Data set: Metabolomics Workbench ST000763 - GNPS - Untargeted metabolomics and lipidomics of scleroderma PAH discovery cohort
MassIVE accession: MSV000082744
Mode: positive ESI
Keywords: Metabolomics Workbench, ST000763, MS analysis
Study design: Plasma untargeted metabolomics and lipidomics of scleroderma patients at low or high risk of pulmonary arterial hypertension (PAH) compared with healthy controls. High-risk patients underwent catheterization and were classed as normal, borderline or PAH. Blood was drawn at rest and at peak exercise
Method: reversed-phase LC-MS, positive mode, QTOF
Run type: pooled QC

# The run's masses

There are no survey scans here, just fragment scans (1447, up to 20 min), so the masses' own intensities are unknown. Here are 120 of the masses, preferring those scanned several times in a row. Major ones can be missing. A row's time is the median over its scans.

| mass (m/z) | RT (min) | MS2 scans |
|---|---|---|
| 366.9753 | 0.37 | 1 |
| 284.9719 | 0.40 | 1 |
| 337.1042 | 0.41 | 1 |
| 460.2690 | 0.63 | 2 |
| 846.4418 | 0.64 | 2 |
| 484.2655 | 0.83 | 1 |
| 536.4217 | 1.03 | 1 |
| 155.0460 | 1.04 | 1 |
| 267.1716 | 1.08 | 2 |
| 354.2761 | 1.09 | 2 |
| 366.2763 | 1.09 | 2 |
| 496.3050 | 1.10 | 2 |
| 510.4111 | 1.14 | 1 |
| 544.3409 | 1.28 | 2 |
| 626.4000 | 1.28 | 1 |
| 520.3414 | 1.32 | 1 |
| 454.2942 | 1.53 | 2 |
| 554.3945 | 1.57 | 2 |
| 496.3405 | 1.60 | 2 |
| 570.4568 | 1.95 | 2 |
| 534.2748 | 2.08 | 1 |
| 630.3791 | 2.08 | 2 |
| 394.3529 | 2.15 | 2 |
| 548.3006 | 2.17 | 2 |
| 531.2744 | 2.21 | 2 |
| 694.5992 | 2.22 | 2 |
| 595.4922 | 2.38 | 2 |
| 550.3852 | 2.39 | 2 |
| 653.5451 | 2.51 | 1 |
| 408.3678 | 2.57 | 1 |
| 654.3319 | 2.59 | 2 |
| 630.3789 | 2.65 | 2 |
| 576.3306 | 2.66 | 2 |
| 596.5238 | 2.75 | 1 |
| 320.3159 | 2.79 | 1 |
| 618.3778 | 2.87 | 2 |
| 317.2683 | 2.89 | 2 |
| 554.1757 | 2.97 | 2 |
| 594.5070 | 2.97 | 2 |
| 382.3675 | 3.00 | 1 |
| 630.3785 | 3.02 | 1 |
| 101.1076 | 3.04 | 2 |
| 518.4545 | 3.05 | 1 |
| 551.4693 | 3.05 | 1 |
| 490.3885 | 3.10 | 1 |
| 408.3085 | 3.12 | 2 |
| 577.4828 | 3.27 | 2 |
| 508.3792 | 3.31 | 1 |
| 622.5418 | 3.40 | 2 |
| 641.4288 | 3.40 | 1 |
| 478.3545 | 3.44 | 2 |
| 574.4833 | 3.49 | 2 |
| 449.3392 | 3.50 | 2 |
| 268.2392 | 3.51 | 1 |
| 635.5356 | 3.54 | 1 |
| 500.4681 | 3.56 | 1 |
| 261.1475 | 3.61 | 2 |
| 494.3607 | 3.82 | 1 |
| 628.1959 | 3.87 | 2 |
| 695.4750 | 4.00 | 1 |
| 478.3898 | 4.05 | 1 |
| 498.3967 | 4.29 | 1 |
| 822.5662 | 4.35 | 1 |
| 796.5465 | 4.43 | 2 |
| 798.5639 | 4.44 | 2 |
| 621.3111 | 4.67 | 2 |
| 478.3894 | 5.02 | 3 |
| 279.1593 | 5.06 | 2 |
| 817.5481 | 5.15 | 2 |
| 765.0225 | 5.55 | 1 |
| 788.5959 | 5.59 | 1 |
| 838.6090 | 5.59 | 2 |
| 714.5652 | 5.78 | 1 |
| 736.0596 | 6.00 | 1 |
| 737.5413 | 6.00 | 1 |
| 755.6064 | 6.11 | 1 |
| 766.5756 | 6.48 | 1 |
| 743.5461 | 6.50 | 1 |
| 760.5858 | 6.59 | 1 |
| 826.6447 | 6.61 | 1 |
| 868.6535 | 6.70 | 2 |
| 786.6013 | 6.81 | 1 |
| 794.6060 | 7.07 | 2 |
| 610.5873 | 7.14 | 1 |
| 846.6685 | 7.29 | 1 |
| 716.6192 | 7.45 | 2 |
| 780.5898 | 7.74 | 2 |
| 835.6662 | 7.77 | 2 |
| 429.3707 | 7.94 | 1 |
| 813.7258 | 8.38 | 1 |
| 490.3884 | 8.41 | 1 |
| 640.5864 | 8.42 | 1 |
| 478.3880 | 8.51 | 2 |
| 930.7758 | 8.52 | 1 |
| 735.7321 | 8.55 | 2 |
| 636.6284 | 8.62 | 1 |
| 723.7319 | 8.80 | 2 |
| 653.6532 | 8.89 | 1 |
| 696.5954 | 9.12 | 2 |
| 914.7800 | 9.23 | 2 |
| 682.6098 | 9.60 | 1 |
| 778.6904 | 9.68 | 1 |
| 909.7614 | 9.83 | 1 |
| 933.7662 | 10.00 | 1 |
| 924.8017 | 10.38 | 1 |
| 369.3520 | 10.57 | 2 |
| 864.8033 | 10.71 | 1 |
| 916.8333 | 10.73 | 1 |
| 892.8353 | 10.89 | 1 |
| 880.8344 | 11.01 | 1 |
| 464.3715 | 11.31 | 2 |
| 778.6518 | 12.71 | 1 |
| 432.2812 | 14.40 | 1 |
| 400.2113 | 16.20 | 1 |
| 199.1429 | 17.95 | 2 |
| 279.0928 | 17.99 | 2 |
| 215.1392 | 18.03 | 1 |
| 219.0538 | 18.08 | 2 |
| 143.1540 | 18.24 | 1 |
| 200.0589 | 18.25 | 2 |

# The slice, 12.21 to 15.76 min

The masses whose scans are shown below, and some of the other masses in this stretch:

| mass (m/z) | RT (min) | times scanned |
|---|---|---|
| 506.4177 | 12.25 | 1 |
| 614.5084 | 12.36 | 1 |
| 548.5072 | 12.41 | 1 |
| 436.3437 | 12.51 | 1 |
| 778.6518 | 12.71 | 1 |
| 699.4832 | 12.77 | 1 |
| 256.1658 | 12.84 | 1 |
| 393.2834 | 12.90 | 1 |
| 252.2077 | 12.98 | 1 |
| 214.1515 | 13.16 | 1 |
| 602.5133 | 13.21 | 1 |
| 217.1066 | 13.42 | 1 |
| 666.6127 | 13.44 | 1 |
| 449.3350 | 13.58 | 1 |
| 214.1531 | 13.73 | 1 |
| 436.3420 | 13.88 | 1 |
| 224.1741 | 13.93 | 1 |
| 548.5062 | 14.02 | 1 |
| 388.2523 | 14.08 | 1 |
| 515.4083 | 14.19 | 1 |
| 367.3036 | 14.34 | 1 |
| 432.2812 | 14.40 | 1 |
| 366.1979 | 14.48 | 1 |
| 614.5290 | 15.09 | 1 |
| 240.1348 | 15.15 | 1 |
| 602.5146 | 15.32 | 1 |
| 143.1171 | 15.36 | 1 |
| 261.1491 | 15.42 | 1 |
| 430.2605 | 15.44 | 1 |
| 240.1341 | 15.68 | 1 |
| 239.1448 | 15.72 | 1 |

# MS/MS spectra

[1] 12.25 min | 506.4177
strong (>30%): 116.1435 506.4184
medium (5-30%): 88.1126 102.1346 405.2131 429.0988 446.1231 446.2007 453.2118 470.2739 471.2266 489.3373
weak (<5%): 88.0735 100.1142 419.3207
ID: By mass alone: 116.1435 C7H18N+, 88.1126 C5H14N+. Formula: undetermined. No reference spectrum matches.

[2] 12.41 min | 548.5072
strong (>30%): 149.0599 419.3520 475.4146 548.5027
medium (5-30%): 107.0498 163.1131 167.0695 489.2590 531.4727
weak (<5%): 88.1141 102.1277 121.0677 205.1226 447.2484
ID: [M+NH4]+ of C35H62O3; probably Irganox 1076, CCCCCCCCCCCCCCCCCCOC(=O)CCc1cc(C(C)(C)C)c(O)c(C(C)(C)C)c1 or a near isomer. Class: Fatty Acyls.
Annotated peaks:
- 548.5027 C35H66NO3+ (precursor)
- 475.4146 C31H55O3+
- 419.3520 C27H47O3+
- 163.1131 C11H15O+
- 149.0599 C9H9O2+
- 107.0498 C7H7O+
Ranked candidates for C35H62O3 [M+NH4]+:
- 41% Irganox 1076, CCCCCCCCCCCCCCCCCCOC(=O)CCc1cc(C(C)(C)C)c(O)c(C(C)(C)C)c1
- 59% other

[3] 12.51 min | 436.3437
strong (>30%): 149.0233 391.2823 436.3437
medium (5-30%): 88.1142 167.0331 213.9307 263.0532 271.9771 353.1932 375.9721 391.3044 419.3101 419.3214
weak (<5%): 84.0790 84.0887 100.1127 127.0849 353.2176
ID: Composition C26H46NO4+; not identified further. This scan alone may not settle the call.

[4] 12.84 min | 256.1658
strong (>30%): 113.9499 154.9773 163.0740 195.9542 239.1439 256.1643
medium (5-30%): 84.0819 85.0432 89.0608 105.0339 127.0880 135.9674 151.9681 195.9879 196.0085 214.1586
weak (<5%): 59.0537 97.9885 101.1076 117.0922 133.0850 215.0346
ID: Ion formula probably C12H22N3O3+. This scan alone may not settle the call. Much of the strong signal is not assigned to this ion.

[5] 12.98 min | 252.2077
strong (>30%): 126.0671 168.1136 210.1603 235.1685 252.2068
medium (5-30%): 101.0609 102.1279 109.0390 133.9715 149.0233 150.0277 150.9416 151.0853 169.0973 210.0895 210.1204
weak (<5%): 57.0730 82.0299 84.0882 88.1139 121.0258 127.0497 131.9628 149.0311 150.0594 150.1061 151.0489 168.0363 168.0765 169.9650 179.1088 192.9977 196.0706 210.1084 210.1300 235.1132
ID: Losses from the precursor: C3H6 to 210.1603. By mass alone: 102.1279 C6H16N+. Formula candidates: C14H26N3O+ 0.17. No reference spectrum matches.

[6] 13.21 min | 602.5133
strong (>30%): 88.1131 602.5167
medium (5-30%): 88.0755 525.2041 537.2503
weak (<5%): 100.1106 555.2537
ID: By mass alone: 88.1131 C5H14N+, 88.0755 C4H10NO+. Formula candidates: C38H68NO4+ 0.42. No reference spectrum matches.

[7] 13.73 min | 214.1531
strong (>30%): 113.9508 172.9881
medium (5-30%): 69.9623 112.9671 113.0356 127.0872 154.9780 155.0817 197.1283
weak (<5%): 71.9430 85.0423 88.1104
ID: Losses from the precursor: NH3 to 197.1283. Formula: undetermined. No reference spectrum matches.

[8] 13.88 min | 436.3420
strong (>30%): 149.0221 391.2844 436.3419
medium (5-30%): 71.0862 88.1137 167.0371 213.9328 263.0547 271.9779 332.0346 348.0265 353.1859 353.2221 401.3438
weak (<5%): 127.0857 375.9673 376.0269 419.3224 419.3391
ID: Composition C26H46NO4+; not identified further. This scan alone may not settle the call.

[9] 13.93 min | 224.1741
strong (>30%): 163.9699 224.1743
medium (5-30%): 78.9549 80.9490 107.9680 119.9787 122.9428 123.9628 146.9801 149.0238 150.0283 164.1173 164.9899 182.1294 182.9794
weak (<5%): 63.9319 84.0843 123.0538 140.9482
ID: Likely inorganic or metal-containing ion. This scan alone may not settle the call.

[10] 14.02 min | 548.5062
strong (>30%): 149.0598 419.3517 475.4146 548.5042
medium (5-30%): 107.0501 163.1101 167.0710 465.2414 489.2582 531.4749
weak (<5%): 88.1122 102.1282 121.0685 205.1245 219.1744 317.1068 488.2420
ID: [M+NH4]+ of C35H62O3; probably Irganox 1076, CCCCCCCCCCCCCCCCCCOC(=O)CCc1cc(C(C)(C)C)c(O)c(C(C)(C)C)c1 or a near isomer. Class: Fatty Acyls.
Annotated peaks:
- 548.5042 C35H66NO3+ (precursor)
- 475.4146 C31H55O3+
- 419.3517 C27H47O3+
- 219.1744 C15H23O+
- 167.0710 C9H11O3+
- 149.0598 C9H9O2+
- 107.0501 C7H7O+
Ranked candidates for C35H62O3 [M+NH4]+:
- 41% Irganox 1076, CCCCCCCCCCCCCCCCCCOC(=O)CCc1cc(C(C)(C)C)c(O)c(C(C)(C)C)c1
- 59% other

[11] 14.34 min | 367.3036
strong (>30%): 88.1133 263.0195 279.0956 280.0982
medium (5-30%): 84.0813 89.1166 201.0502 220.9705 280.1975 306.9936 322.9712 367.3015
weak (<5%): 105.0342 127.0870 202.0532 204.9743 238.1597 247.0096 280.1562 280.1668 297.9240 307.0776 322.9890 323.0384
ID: By mass alone: 88.1133 C5H14N+, 84.0813 C5H10N+. Formula: undetermined. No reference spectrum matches.

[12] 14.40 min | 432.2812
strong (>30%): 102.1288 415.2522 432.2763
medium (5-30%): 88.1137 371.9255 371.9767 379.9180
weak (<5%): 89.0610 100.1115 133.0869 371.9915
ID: By mass alone: 102.1288 C6H16N+, 89.0610 C4H9O2+. Formula: undetermined. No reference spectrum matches.

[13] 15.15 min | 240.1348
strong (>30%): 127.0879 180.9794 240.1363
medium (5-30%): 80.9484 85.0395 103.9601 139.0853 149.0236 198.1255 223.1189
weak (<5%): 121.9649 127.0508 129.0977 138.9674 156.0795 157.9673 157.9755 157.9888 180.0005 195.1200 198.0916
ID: Losses from the precursor: C2H2O to 198.1255. By mass alone: 127.0879 C6H11N2O+, 85.0395 C3H5N2O+. Formula: undetermined. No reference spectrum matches.

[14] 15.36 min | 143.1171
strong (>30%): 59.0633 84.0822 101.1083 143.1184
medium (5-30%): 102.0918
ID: Ion C7H15N2O+, likely [M+H]+ of C7H14N2O; structure open.

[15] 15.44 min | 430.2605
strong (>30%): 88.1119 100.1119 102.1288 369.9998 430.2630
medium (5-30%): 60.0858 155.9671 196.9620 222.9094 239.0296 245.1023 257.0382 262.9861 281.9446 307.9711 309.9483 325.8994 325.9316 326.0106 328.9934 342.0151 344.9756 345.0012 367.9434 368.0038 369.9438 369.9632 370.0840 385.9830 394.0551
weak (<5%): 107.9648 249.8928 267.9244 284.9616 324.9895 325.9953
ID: By mass alone: 102.1288 C6H16N+, 100.1119 C6H14N+, 88.1119 C5H14N+. Formula: undetermined. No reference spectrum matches.

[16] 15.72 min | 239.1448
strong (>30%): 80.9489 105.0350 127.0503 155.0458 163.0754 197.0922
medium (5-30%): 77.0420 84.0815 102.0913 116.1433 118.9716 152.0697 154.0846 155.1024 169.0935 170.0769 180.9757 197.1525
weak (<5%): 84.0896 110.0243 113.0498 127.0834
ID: Formula: undetermined. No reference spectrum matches.

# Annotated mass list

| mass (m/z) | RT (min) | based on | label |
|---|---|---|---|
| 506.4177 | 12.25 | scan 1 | unknown |
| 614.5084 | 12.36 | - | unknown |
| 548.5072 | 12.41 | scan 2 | likely Irganox 1076 or an isomer, C35H62O3 [M+NH4]+, usually a lab contaminant |
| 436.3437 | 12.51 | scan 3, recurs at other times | probably C26H46NO4+ (perhaps background, or a peak's tail) |
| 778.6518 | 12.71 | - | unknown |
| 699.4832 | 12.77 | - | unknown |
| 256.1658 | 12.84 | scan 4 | tentatively C12H22N3O3+ (the spectrum may be mixed) |
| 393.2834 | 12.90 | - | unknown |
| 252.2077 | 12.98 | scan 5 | unknown |
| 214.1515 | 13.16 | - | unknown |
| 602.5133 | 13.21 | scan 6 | unknown |
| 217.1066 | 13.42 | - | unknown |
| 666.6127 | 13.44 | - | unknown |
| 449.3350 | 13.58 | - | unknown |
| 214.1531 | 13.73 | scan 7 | unknown |
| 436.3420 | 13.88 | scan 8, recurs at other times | probably C26H46NO4+ (perhaps background, or a peak's tail) |
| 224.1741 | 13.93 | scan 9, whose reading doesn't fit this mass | unknown |
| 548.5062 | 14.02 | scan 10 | likely Irganox 1076 or an isomer, C35H62O3 [M+NH4]+, usually a lab contaminant |
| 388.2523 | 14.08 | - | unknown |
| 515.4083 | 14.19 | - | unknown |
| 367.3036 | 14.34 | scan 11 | unknown |
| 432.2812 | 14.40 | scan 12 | unknown |
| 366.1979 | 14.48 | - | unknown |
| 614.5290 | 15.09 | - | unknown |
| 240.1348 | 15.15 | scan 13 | unknown |
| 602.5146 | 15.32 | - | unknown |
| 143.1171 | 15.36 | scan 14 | probably C7H14N2O [M+H]+ |
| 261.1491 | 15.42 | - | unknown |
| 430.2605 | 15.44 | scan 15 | unknown |
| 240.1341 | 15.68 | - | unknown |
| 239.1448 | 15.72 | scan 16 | unknown |